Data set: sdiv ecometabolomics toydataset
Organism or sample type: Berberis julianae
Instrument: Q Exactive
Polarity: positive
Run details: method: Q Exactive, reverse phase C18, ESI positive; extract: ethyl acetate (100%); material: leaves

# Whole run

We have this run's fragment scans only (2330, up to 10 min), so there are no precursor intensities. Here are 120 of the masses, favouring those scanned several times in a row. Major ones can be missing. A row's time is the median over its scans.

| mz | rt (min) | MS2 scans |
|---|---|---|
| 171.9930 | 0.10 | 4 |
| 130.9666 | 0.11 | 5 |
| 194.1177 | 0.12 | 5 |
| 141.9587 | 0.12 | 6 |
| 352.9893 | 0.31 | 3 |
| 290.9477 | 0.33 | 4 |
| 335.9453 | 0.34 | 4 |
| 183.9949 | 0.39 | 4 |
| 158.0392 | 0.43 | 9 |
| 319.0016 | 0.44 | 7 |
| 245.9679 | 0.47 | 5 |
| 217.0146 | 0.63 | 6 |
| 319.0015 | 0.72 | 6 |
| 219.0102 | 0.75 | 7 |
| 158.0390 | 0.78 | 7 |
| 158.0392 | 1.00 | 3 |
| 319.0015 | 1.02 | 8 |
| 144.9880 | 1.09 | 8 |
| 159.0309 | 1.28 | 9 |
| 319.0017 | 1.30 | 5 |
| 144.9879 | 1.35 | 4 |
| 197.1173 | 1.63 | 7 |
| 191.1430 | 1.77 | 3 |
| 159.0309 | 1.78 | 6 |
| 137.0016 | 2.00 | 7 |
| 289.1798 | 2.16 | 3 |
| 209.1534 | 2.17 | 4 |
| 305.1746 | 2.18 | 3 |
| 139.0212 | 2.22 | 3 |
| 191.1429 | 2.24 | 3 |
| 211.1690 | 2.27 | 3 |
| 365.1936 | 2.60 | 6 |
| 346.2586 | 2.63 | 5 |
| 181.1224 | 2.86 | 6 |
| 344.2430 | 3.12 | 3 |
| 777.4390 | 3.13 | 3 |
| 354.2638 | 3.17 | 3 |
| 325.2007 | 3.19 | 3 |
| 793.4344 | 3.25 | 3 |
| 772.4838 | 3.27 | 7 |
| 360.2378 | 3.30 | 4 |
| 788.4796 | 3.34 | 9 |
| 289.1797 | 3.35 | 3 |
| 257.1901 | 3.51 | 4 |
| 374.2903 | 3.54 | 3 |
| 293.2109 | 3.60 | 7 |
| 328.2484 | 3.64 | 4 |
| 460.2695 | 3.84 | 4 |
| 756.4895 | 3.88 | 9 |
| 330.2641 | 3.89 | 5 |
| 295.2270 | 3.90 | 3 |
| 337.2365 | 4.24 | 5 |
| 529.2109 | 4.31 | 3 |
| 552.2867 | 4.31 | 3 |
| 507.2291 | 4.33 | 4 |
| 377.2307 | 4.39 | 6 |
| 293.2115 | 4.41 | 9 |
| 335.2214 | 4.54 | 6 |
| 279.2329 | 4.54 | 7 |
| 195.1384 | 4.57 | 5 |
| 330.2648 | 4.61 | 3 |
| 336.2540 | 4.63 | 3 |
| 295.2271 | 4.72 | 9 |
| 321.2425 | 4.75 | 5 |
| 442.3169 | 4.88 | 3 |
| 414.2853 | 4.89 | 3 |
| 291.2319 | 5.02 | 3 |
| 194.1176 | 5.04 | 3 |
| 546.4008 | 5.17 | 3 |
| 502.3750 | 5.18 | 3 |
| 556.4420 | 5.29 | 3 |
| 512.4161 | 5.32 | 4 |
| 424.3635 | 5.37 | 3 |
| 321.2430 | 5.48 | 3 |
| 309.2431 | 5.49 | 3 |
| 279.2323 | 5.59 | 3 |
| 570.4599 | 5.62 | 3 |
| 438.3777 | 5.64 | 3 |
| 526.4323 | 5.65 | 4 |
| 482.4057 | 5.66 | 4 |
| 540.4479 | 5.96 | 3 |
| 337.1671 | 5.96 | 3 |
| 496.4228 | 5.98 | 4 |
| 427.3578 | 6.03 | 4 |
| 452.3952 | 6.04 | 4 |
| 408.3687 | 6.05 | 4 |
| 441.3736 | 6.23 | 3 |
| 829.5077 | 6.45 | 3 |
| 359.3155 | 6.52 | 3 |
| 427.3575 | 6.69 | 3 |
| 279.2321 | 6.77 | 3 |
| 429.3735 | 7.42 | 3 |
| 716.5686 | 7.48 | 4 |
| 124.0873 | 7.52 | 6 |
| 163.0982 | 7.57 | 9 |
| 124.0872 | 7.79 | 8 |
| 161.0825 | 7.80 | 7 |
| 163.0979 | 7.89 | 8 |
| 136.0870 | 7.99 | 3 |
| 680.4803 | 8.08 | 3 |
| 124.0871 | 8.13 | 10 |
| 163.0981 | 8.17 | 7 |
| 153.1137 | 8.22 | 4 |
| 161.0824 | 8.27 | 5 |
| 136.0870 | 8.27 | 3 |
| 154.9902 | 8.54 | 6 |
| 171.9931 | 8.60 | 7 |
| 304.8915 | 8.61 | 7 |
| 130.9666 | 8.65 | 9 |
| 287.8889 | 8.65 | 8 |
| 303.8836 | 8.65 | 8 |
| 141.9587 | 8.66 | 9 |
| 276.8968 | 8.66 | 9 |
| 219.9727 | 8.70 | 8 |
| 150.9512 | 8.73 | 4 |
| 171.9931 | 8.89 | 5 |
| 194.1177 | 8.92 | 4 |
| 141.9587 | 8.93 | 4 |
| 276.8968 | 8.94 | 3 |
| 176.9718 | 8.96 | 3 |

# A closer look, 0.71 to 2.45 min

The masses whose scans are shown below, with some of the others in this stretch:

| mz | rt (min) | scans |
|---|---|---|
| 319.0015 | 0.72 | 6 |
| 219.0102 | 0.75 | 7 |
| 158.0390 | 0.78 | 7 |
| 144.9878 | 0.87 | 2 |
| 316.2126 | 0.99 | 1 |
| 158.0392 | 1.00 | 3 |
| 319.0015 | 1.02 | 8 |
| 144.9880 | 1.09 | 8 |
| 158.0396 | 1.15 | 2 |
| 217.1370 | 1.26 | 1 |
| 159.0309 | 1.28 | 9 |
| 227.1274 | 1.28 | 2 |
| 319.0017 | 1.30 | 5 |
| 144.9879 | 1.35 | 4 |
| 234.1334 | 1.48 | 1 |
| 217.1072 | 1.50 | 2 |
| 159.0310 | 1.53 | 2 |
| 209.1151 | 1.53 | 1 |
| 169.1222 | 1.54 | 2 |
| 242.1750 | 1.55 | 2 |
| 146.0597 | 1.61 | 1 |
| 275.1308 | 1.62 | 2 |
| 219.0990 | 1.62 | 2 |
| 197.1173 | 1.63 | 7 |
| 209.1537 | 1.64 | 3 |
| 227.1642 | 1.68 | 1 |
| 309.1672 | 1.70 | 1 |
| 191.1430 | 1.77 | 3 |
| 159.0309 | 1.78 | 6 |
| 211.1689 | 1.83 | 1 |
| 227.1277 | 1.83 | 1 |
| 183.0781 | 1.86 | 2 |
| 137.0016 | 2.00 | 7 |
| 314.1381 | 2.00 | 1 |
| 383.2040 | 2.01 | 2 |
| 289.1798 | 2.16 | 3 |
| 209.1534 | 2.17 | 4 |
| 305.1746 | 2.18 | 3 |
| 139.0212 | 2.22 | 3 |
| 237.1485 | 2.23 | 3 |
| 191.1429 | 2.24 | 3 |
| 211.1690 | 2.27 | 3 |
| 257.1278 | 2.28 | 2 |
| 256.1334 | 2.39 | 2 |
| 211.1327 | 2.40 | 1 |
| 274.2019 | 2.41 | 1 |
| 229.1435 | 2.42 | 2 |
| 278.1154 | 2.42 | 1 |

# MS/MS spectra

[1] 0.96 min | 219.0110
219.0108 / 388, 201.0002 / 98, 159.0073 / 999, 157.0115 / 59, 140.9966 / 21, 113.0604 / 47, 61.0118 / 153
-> Best formula C11H6O3S as [M+H]+; not identified further.

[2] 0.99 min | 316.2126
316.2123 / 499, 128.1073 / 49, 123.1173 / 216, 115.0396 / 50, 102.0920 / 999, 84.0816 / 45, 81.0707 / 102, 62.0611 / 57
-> Likely formula C16H29NO5 ([M+H]+, ion C16H30NO5+). (p = 0.91). Class: Fatty Acyls.
Chance of each structure for C16H29NO5 [M+H]+:
- COC(=O)CCC(=O)OCCN1C(C)(C)CC(O)CC1(C)C 0.11
- CC1(C)CC(OC(=O)CCCC(=O)O)CC(C)(C)N1CCO (in silico) 0.03
- COC(=O)CCC(=O)OC1CC(C)(C)N(CCO)C(C)(C)C1 (in silico) 0.03
- none of these 0.83
Peak formulas, by exact mass:
- m/z 316.2123 precursor
- m/z 128.1073 C7H14NO+ loss of C9H16O4
- m/z 123.1173 C9H15+ loss of C7H15NO5
- m/z 115.0396 C5H7O3+
- m/z 102.0920 C5H12NO+
- m/z 84.0816 C5H10N+
- m/z 81.0707 C6H9+
- m/z 62.0611 C2H8NO+

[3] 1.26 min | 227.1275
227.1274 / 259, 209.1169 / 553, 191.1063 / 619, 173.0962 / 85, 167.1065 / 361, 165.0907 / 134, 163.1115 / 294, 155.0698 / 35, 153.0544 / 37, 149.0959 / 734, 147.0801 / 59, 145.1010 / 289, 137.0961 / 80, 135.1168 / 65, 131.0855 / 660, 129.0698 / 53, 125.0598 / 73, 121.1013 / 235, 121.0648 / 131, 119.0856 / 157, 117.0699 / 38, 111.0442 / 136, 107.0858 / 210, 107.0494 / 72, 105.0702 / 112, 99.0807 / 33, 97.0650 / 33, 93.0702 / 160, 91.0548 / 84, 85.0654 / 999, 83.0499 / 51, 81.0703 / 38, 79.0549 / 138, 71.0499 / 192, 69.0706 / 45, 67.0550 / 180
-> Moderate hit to 12-hydroxyjasmonic acid, O=C(O)CC1CCC(=O)C1CC=CCCO; C12H18O4 as [M+H]+. The formula is firmer than the structure.
Peak formulas, by exact mass:
- m/z 227.1274 precursor
- m/z 209.1169 C12H17O3+ loss of H2O
- m/z 191.1063 C12H15O2+ loss of 2 H2O
- m/z 173.0962 C12H13O+ loss of 3 H2O
- m/z 167.1065 C10H15O2+ loss of C2H4O2
- m/z 165.0907 C10H13O2+ loss of C2H6O2
- m/z 163.1115 C11H15O+ loss of CH2O2 + H2O
- m/z 149.0959 C10H13O+ loss of C2H6O3
- m/z 147.0801 C10H11O+
- m/z 145.1010 C11H13+
- m/z 137.0961 C9H13O+ loss of C3H6O3
- m/z 131.0855 C10H11+
- m/z 125.0598 C7H9O2+ loss of C5H10O2
- m/z 119.0856 C9H11+ loss of C3H8O4
- m/z 111.0442 C6H7O2+ loss of C6H12O2
- m/z 105.0702 C8H9+ loss of C4H10O4
- m/z 93.0702 C7H9+ loss of C5H10O4
- m/z 85.0654 C5H9O+ loss of C7H10O3
- m/z 79.0549 C6H7+ loss of C6H12O4
- m/z 71.0499 C4H7O+ loss of C8H12O3
- m/z 67.0550 C5H7+ loss of C7H12O4

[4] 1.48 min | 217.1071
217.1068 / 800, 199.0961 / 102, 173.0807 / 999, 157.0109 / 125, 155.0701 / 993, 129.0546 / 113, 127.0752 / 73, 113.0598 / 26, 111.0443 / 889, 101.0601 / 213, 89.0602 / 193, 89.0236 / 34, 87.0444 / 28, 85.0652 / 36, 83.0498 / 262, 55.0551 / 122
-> The ion is C10H17O5+. (p = 0.99).
Peak formulas, by exact mass:
- m/z 217.1068 precursor
- m/z 199.0961 C10H15O4+ loss of H2O
- m/z 173.0807 C8H13O4+ loss of C2H4O
- m/z 155.0701 C8H11O3+ loss of C2H6O2
- m/z 129.0546 C6H9O3+ loss of C4H8O2
- m/z 127.0752 C7H11O2+ loss of C3H6O3
- m/z 111.0443 C6H7O2+ loss of C4H10O3
- m/z 101.0601 C5H9O2+ loss of C5H8O3
- m/z 89.0602 C4H9O2+ loss of C6H8O3
- m/z 83.0498 C5H7O+ loss of C5H10O4
- m/z 55.0551 C4H7+ loss of C6H10O5

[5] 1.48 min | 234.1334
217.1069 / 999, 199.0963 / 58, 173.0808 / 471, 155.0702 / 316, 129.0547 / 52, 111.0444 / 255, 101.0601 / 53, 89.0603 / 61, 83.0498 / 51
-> The ion is C10H20NO5+. (p = 1.00).
Peak formulas, by exact mass:
- m/z 217.1069 C10H17O5+ loss of NH3
- m/z 199.0963 C10H15O4+ loss of H2O + NH3
- m/z 173.0808 C8H13O4+ loss of C2H7NO
- m/z 155.0702 C8H11O3+
- m/z 129.0547 C6H9O3+ loss of C4H11NO2
- m/z 111.0444 C6H7O2+
- m/z 101.0601 C5H9O2+ loss of C5H11NO3
- m/z 89.0603 C4H9O2+ loss of C6H11NO3
- m/z 83.0498 C5H7O+ loss of C5H13NO4

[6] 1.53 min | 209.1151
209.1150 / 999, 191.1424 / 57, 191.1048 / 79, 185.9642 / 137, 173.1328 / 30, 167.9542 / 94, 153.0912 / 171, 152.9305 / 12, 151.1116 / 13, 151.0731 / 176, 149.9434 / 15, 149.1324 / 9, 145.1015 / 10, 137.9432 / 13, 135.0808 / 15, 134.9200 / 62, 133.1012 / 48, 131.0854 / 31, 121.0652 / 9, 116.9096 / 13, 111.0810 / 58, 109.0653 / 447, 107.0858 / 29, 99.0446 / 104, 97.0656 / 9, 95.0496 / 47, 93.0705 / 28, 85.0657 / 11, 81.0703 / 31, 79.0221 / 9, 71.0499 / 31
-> Likely formula C10H18O3 ([M+Na]+, ion C10H18NaO3+). (p = 0.91).
Peak formulas, by exact mass:
- m/z 209.1150 precursor
- m/z 191.1048 C10H16NaO2+ loss of H2O
- m/z 153.0912 C9H13O2+
- m/z 151.0731 C7H12NaO2+ loss of C3H6O
- m/z 133.1012 C10H13+
- m/z 131.0854 C10H11+
- m/z 111.0810 C7H11O+ loss of C3H7NaO2
- m/z 109.0653 C7H9O+
- m/z 107.0858 C8H11+
- m/z 99.0446 C5H7O2+ loss of C5H11NaO
- m/z 95.0496 C6H7O+
- m/z 93.0705 C7H9+
- m/z 81.0703 C6H9+ loss of C4H9NaO3
- m/z 71.0499 C4H7O+ loss of C6H11NaO2

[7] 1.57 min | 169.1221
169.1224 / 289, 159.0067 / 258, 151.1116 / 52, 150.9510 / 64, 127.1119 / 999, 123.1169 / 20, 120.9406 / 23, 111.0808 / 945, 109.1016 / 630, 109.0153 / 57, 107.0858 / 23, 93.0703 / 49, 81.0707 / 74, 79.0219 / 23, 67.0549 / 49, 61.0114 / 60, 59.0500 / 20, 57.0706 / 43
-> The ion is C10H17O2+. (p = 1.00).
Peak formulas, by exact mass:
- m/z 169.1224 precursor
- m/z 151.1116 C10H15O+ loss of H2O
- m/z 127.1119 C8H15O+ loss of C2H2O
- m/z 111.0808 C7H11O+ loss of C3H6O
- m/z 109.1016 C8H13+ loss of C2H4O2
- m/z 93.0703 C7H9+ loss of C3H8O2
- m/z 81.0707 C6H9+ loss of C4H8O2
- m/z 67.0549 C5H7+ loss of C5H10O2
- m/z 57.0706 C4H9+ loss of C6H8O2

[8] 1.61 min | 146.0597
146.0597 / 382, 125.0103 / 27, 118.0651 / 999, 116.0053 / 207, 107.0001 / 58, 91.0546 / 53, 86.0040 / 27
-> The ion is C9H8NO+. (p = 1.00).
Peak formulas, by exact mass:
- m/z 146.0597 precursor
- m/z 118.0651 C8H8N+ loss of CO
- m/z 91.0546 C7H7+ loss of C2HNO

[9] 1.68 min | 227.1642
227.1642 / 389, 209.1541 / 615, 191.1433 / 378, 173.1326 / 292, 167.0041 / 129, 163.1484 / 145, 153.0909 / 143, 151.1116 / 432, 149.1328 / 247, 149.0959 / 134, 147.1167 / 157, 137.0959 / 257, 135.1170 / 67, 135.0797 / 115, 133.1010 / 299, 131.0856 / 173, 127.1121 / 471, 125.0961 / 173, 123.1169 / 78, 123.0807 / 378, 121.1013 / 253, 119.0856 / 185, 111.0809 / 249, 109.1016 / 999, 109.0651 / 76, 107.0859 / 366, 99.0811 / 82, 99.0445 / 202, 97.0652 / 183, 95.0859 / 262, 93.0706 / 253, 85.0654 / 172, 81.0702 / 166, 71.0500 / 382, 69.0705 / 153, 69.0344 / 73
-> Likely formula C13H22O3 ([M+H]+, ion C13H23O3+). (p = 0.88).
Chance of each structure for C13H22O3 [M+H]+:
- 6,6-dimethyl-2,5,10-undecanetrione, CC(=O)CCCC(C)(C)C(=O)CCC(C)=O 0.19
- none of these 0.81
Peak formulas, by exact mass:
- m/z 227.1642 precursor
- m/z 209.1541 C13H21O2+ loss of H2O
- m/z 191.1433 C13H19O+ loss of 2 H2O
- m/z 173.1326 C13H17+ loss of 3 H2O
- m/z 163.1484 C12H19+ loss of CH2O2 + H2O
- m/z 153.0909 C9H13O2+ loss of C4H10O
- m/z 151.1116 C10H15O+ loss of C3H8O2
- m/z 149.1328 C11H17+ loss of C2H6O3
- m/z 149.0959 C10H13O+
- m/z 147.1167 C11H15+
- m/z 137.0959 C9H13O+ loss of C4H10O2
- m/z 135.1170 C10H15+ loss of C3H8O3
- m/z 133.1010 C10H13+
- m/z 131.0856 C10H11+
- m/z 127.1121 C8H15O+ loss of C5H8O2
- m/z 125.0961 C8H13O+ loss of C5H10O2
- m/z 123.1169 C9H15+ loss of C4H8O3
- m/z 123.0807 C8H11O+ loss of C5H12O2
- m/z 121.1013 C9H13+ loss of C4H10O3
- m/z 119.0856 C9H11+
- m/z 111.0809 C7H11O+ loss of C6H12O2
- m/z 109.1016 C8H13+ loss of C5H10O3
- m/z 109.0651 C7H9O+ loss of C6H14O2
- m/z 107.0859 C8H11+ loss of C5H12O3
- m/z 99.0811 C6H11O+ loss of C7H12O2
- m/z 99.0445 C5H7O2+ loss of C8H16O
- m/z 97.0652 C6H9O+ loss of C7H14O2
- m/z 95.0859 C7H11+ loss of C6H12O3
- m/z 93.0706 C7H9+ loss of C6H14O3
- m/z 85.0654 C5H9O+ loss of C8H14O2
- m/z 81.0702 C6H9+ loss of C7H14O3
- m/z 71.0500 C4H7O+ loss of C9H16O2
- m/z 69.0705 C5H9+ loss of C8H14O3
- m/z 69.0344 C4H5O+ loss of C9H18O2

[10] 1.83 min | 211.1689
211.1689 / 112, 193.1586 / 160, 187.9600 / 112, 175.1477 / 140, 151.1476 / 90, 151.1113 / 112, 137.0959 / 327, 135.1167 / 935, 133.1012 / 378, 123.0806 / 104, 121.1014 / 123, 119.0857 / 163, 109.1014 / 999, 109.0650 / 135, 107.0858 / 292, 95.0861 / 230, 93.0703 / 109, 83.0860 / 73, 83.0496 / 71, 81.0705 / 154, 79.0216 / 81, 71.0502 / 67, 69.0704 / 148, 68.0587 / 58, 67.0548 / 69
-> The ion is C13H23O2+. (p = 1.00).
Peak formulas, by exact mass:
- m/z 211.1689 precursor
- m/z 193.1586 C13H21O+ loss of H2O
- m/z 151.1113 C10H15O+ loss of C3H8O
- m/z 137.0959 C9H13O+ loss of C4H10O
- m/z 135.1167 C10H15+ loss of C3H8O2
- m/z 133.1012 C10H13+
- m/z 123.0806 C8H11O+ loss of C5H12O
- m/z 121.1014 C9H13+ loss of C4H10O2
- m/z 109.1014 C8H13+ loss of C5H10O2
- m/z 109.0650 C7H9O+ loss of C6H14O
- m/z 107.0858 C8H11+ loss of C5H12O2
- m/z 95.0861 C7H11+ loss of C6H12O2
- m/z 93.0703 C7H9+ loss of C6H14O2
- m/z 83.0860 C6H11+ loss of C7H12O2
- m/z 83.0496 C5H7O+ loss of C8H16O
- m/z 81.0705 C6H9+ loss of C7H14O2
- m/z 71.0502 C4H7O+ loss of C9H16O
- m/z 69.0704 C5H9+ loss of C8H14O2
- m/z 67.0548 C5H7+ loss of C8H16O2

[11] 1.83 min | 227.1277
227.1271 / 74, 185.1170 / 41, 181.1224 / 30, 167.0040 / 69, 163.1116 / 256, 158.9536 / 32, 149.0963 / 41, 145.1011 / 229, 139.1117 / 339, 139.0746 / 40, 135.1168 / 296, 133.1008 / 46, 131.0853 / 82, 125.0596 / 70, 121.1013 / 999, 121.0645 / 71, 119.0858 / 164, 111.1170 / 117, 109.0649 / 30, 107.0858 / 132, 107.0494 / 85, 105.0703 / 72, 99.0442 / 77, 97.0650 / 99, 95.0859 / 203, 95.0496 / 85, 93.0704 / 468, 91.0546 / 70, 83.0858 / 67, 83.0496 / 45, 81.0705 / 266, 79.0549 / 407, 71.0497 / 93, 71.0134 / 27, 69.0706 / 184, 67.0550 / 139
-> The ion is C12H19O4+. (p = 1.00).
Peak formulas, by exact mass:
- m/z 227.1271 precursor
- m/z 185.1170 C10H17O3+ loss of C2H2O
- m/z 163.1116 C11H15O+ loss of CH2O2 + H2O
- m/z 149.0963 C10H13O+ loss of C2H6O3
- m/z 145.1011 C11H13+
- m/z 139.1117 C9H15O+ loss of C3H4O3
- m/z 135.1168 C10H15+ loss of C2H4O4
- m/z 133.1008 C10H13+ loss of C2H6O4
- m/z 131.0853 C10H11+
- m/z 125.0596 C7H9O2+ loss of C5H10O2
- m/z 121.1013 C9H13+ loss of C3H6O4
- m/z 121.0645 C8H9O+ loss of C4H10O3
- m/z 119.0858 C9H11+ loss of C3H8O4
- m/z 111.1170 C8H15+ loss of C4H4O4
- m/z 107.0858 C8H11+ loss of C4H8O4
- m/z 107.0494 C7H7O+ loss of C5H12O3
- m/z 105.0703 C8H9+ loss of C4H10O4
- m/z 99.0442 C5H7O2+ loss of C7H12O2
- m/z 97.0650 C6H9O+ loss of C6H10O3
- m/z 95.0859 C7H11+ loss of C5H8O4
- m/z 95.0496 C6H7O+ loss of C6H12O3
- m/z 93.0704 C7H9+ loss of C5H10O4
- m/z 91.0546 C7H7+ loss of C5H12O4
- m/z 83.0858 C6H11+ loss of C6H8O4
- m/z 83.0496 C5H7O+ loss of C7H12O3
- m/z 81.0705 C6H9+ loss of C6H10O4
- m/z 79.0549 C6H7+ loss of C6H12O4
- m/z 71.0497 C4H7O+ loss of C8H12O3
- m/z 69.0706 C5H9+ loss of C7H10O4
- m/z 67.0550 C5H7+ loss of C7H12O4

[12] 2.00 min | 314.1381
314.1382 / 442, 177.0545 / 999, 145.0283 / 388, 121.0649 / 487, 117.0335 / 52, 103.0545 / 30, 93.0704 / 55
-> feruloyltyramine, C18H19NO4, [M+H]+, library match (level 2). SMILES COc1cc(C=CC(=O)NCCc2ccc(O)cc2)ccc1O.
Peak formulas, by exact mass:
- m/z 314.1382 precursor
- m/z 177.0545 C10H9O3+ feruloyl acylium
- m/z 145.0283 C9H5O2+ loss of C9H15NO2
- m/z 121.0649 C8H9O+ (piece *CCc1ccc(O)cc1)
- m/z 117.0335 C8H5O+ loss of C10H15NO3
- m/z 103.0545 C8H7+
- m/z 93.0704 C7H9+

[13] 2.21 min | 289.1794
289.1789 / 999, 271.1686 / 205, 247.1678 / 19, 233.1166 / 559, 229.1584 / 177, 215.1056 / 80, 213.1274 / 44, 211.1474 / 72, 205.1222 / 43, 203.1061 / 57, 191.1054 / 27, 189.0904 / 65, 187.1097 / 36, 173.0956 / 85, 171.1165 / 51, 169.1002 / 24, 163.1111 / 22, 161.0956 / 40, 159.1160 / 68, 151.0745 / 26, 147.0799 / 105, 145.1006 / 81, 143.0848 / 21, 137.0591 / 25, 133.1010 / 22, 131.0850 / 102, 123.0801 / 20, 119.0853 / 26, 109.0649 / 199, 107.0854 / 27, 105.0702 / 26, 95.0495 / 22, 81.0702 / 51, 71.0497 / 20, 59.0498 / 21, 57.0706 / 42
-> The ion is C18H25O3+. (p = 0.99).
Peak formulas, by exact mass:
- m/z 289.1789 precursor
- m/z 271.1686 C18H23O2+ loss of H2O
- m/z 233.1166 C14H17O3+ loss of C4H8
- m/z 229.1584 C16H21O+ loss of C2H4O2
- m/z 213.1274 C15H17O+ loss of C3H8O2
- m/z 205.1222 C13H17O2+ loss of C5H8O
- m/z 171.1165 C13H15+ loss of C5H10O3
- m/z 133.1010 C10H13+ loss of C8H12O3
- m/z 131.0850 C10H11+ loss of C8H14O3
- m/z 119.0853 C9H11+ loss of C9H14O3
- m/z 109.0649 C7H9O+ loss of C11H16O2
- m/z 107.0854 C8H11+ loss of C10H14O3
- m/z 105.0702 C8H9+ loss of C10H16O3
- m/z 81.0702 C6H9+
- m/z 57.0706 C4H9+

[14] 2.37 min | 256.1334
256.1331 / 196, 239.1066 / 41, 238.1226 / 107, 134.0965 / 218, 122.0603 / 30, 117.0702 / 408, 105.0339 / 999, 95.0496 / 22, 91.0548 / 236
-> Likely formula C16H17NO2 ([M+H]+, ion C16H18NO2+). (p = 1.00). Class: Benzene and substituted derivatives.
Chance of each structure for C16H17NO2 [M+H]+:
- N-Benzoyl-L-phenylalaninol, O=C(NC(CO)Cc1ccccc1)c1ccccc1 0.34
- none of these 0.66
Peak formulas, by exact mass:
- m/z 256.1331 precursor
- m/z 239.1066 C16H15O2+ loss of NH3
- m/z 238.1226 C16H16NO+ loss of H2O
- m/z 134.0965 C9H12N+ loss of C7H6O2
- m/z 117.0702 C9H9+ loss of C7H9NO2
- m/z 105.0339 C7H5O+ loss of C9H13NO
- m/z 91.0548 C7H7+ loss of C9H11NO2

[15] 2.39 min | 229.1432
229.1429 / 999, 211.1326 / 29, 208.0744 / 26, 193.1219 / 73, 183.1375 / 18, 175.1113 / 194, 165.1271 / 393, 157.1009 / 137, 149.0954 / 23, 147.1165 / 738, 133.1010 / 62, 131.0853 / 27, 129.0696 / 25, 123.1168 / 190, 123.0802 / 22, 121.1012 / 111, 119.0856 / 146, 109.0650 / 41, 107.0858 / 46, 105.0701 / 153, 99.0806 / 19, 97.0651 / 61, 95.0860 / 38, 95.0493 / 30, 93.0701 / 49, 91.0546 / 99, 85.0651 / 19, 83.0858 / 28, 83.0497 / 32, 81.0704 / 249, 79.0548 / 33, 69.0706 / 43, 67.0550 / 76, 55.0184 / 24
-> C12H20O4, seen as [M+H]+: FA 12:2;O2. Belongs to fatty acid.
Peak formulas, by exact mass:
- m/z 229.1429 precursor
- m/z 193.1219 C12H17O2+ loss of 2 H2O
- m/z 183.1375 C11H19O2+ loss of CH2O2
- m/z 175.1113 C12H15O+ loss of 3 H2O
- m/z 165.1271 C11H17O+ loss of CH2O2 + H2O
- m/z 157.1009 C12H13+
- m/z 147.1165 C11H15+
- m/z 133.1010 C10H13+
- m/z 129.0696 C10H9+
- m/z 123.1168 C9H15+ loss of C3H6O4
- m/z 123.0802 C8H11O+ loss of C4H10O3
- m/z 121.1012 C9H13+ loss of C3H8O4
- m/z 119.0856 C9H11+
- m/z 109.0650 C7H9O+ loss of C5H12O3
- m/z 107.0858 C8H11+ loss of C4H10O4
- m/z 105.0701 C8H9+
- m/z 99.0806 C6H11O+ loss of C6H10O3
- m/z 97.0651 C6H9O+ loss of C6H12O3
- m/z 95.0860 C7H11+ loss of C5H10O4
- m/z 95.0493 C6H7O+ loss of C6H14O3
- m/z 93.0701 C7H9+ loss of C5H12O4
- m/z 91.0546 C7H7+
- m/z 85.0651 C5H9O+ loss of C7H12O3
- m/z 83.0858 C6H11+ loss of C6H10O4
- m/z 83.0497 C5H7O+ loss of C7H14O3
- m/z 81.0704 C6H9+ loss of C6H12O4
- m/z 79.0548 C6H7+ loss of C6H14O4
- m/z 69.0706 C5H9+ loss of C7H12O4
- m/z 67.0550 C5H7+ loss of C7H14O4
- m/z 55.0184 C3H3O+ loss of C9H18O3

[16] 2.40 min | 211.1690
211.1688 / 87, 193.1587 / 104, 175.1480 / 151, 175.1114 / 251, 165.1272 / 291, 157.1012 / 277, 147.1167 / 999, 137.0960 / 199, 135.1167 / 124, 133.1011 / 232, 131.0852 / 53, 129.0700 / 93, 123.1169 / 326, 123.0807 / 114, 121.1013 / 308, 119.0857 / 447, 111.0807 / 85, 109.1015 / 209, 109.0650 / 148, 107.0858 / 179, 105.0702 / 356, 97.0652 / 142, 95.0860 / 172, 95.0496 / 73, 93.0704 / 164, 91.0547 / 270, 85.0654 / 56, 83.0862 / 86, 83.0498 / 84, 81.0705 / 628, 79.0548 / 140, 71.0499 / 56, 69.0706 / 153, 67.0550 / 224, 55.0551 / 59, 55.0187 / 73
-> Likely formula C13H22O2 ([M+H]+, ion C13H23O2+). (p = 0.72).
Peak formulas, by exact mass:
- m/z 211.1688 precursor
- m/z 193.1587 C13H21O+ loss of H2O
- m/z 175.1480 C13H19+ loss of 2 H2O
- m/z 165.1272 C11H17O+ loss of C2H6O
- m/z 147.1167 C11H15+
- m/z 137.0960 C9H13O+ loss of C4H10O
- m/z 135.1167 C10H15+ loss of C3H8O2
- m/z 133.1011 C10H13+
- m/z 131.0852 C10H11+
- m/z 123.1169 C9H15+ loss of C4H8O2
- m/z 123.0807 C8H11O+ loss of C5H12O
- m/z 121.1013 C9H13+ loss of C4H10O2
- m/z 111.0807 C7H11O+ loss of C6H12O
- m/z 109.1015 C8H13+ loss of C5H10O2
- m/z 109.0650 C7H9O+ loss of C6H14O
- m/z 107.0858 C8H11+ loss of C5H12O2
- m/z 105.0702 C8H9+
- m/z 97.0652 C6H9O+ loss of C7H14O
- m/z 95.0860 C7H11+ loss of C6H12O2
- m/z 95.0496 C6H7O+ loss of C7H16O
- m/z 93.0704 C7H9+ loss of C6H14O2
- m/z 91.0547 C7H7+
- m/z 85.0654 C5H9O+ loss of C8H14O
- m/z 83.0862 C6H11+ loss of C7H12O2
- m/z 83.0498 C5H7O+ loss of C8H16O
- m/z 81.0705 C6H9+ loss of C7H14O2
- m/z 79.0548 C6H7+ loss of C7H16O2
- m/z 71.0499 C4H7O+ loss of C9H16O
- m/z 69.0706 C5H9+ loss of C8H14O2
- m/z 67.0550 C5H7+ loss of C8H16O2
- m/z 55.0551 C4H7+ loss of C9H16O2
- m/z 55.0187 C3H3O+ loss of C10H20O

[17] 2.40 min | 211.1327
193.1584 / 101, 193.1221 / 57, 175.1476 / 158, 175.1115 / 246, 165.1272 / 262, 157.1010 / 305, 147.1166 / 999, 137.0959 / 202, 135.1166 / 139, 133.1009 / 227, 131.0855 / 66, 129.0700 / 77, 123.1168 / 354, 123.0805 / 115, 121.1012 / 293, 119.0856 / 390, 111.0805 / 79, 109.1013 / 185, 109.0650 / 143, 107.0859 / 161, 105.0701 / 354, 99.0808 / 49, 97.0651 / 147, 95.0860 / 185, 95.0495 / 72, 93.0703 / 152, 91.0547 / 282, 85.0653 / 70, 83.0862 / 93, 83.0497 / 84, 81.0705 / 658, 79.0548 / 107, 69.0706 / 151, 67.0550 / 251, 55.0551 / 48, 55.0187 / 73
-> Comes out with scan 15, and the two masses fit one molecule, C12H20O4, as [M+H]+ there and [M+H-H2O]+ here. A weak lead: FA 12:2;O2, C12H20O4, [M+H-H2O]+. (p = 0.58).
Peak formulas, by exact mass:
- m/z 193.1221 C12H17O2+ loss of H2O
- m/z 175.1115 C12H15O+ loss of 2 H2O
- m/z 165.1272 C11H17O+ loss of CH2O2
- m/z 157.1010 C12H13+ loss of 3 H2O
- m/z 147.1166 C11H15+ loss of CH2O2 + H2O
- m/z 137.0959 C9H13O+ loss of C3H6O2
- m/z 135.1166 C10H15+ loss of C2H4O3
- m/z 133.1009 C10H13+ loss of C2H6O3
- m/z 131.0855 C10H11+
- m/z 129.0700 C10H9+
- m/z 123.1168 C9H15+ loss of C3H4O3
- m/z 123.0805 C8H11O+ loss of C4H8O2
- m/z 121.1012 C9H13+ loss of C3H6O3
- m/z 119.0856 C9H11+ loss of C3H8O3
- m/z 111.0805 C7H11O+ loss of C5H8O2
- m/z 109.1013 C8H13+ loss of C4H6O3
- m/z 109.0650 C7H9O+ loss of C5H10O2
- m/z 107.0859 C8H11+ loss of C4H8O3
- m/z 105.0701 C8H9+ loss of C4H10O3
- m/z 99.0808 C6H11O+ loss of C6H8O2
- m/z 97.0651 C6H9O+ loss of C6H10O2
- m/z 95.0860 C7H11+ loss of C5H8O3
- m/z 95.0495 C6H7O+ loss of C6H12O2
- m/z 93.0703 C7H9+ loss of C5H10O3
- m/z 91.0547 C7H7+ loss of C5H12O3
- m/z 85.0653 C5H9O+ loss of C7H10O2
- m/z 83.0862 C6H11+ loss of C6H8O3
- m/z 83.0497 C5H7O+ loss of C7H12O2
- m/z 81.0705 C6H9+ loss of C6H10O3
- m/z 79.0548 C6H7+ loss of C6H12O3
- m/z 69.0706 C5H9+ loss of C7H10O3
- m/z 67.0550 C5H7+ loss of C7H12O3
- m/z 55.0551 C4H7+ loss of C8H12O3
- m/z 55.0187 C3H3O+ loss of C9H16O2

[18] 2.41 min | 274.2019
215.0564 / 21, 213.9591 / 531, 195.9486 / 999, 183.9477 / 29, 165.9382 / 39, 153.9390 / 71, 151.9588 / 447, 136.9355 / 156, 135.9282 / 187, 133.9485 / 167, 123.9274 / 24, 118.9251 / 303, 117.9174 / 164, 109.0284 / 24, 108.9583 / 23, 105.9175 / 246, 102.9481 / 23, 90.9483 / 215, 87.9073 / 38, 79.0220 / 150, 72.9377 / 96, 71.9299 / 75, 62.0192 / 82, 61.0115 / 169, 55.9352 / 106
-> Likely inorganic or metal-containing ion. (p = 0.80)

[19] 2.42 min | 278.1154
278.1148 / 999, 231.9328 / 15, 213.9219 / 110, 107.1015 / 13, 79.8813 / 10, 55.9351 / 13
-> Appears at about the same time as scan 14, and together they fit one molecule, C16H17NO2, as [M+H]+ there and [M+Na]+ here. The ion is then C16H17NNaO2+.

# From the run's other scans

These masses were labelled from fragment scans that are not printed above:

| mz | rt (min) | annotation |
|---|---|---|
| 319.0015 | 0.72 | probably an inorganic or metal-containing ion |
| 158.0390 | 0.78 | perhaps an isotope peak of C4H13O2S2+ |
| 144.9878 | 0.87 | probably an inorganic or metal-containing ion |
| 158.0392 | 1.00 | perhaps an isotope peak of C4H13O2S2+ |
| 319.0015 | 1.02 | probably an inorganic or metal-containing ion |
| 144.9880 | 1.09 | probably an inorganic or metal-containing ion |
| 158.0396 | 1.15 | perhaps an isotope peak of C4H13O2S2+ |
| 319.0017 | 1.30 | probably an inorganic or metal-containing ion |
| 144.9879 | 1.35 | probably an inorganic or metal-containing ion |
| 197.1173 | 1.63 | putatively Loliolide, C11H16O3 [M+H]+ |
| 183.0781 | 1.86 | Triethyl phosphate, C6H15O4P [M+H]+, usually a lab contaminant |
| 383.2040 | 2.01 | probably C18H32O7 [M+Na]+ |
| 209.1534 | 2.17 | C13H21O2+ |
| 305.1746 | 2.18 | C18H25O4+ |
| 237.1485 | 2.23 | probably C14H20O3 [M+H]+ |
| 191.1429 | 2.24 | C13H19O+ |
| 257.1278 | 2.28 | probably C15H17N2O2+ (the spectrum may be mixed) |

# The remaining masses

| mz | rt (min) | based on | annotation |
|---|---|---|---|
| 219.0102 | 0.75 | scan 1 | probably C11H6O3S [M+H]+ |
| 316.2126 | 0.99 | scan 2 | probably C16H29NO5 [M+H]+ |
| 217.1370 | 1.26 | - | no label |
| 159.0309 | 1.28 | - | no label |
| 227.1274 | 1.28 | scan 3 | tentatively 12-hydroxyjasmonic acid or an isomer, C12H18O4 [M+H]+ |
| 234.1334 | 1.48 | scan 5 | C10H20NO5+ |
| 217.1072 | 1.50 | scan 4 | C10H17O5+ |
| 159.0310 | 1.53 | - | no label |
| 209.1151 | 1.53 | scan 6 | probably C10H18O3 [M+Na]+ |
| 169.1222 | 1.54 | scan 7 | C10H17O2+ |
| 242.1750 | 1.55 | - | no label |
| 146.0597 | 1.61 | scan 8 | C9H8NO+ |
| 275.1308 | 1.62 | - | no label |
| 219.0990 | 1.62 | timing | probably [M+Na]+ of the molecule that gives 197.1173 (putatively Loliolide) |
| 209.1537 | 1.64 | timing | probably [M+H-H2O]+ of the molecule that gives 227.1642 (C13H22O3) |
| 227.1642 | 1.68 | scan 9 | probably C13H22O3 [M+H]+ |
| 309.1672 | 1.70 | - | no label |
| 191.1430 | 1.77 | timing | probably [M+H-2H2O]+ of the molecule that gives 227.1642 (C13H22O3) |
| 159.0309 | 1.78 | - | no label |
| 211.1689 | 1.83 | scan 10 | C13H23O2+ |
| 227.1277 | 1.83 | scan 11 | C12H19O4+ |
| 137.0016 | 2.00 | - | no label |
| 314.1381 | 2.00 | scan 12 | putatively feruloyltyramine, C18H19NO4 [M+H]+ |
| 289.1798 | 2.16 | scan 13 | C18H25O3+ |
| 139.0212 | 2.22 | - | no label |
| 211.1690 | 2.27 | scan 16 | probably C13H22O2 [M+H]+ |
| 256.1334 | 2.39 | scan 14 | probably C16H17NO2 [M+H]+ |
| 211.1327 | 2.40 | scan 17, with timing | probably [M+H-H2O]+ of the molecule that gives 229.1435 (putatively FA 12:2;O2) |
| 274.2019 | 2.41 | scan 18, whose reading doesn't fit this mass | no label |
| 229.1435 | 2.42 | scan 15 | putatively FA 12:2;O2, C12H20O4 [M+H]+ |
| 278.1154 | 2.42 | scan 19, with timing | probably [M+Na]+ of the molecule that gives 256.1334 (C16H17NO2) |

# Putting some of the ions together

- At 1.63 min, 2 masses probably come from one molecule, putatively Loliolide (C11H16O3): 197.1173 [M+H]+ and 219.0990 [M+Na]+.
- At 1.68 min, 3 masses probably come from one molecule, C13H22O3: 227.1642 [M+H]+, 209.1537 [M+H-H2O]+ and 191.1430 [M+H-2H2O]+.
- At 2.39 min, 2 masses probably come from one molecule, C16H17NO2: 256.1334 [M+H]+ and 278.1154 [M+Na]+.
- At 2.42 min, 2 masses probably come from one molecule, putatively FA 12:2;O2 (C12H20O4): 229.1435 [M+H]+ and 211.1327 [M+H-H2O]+.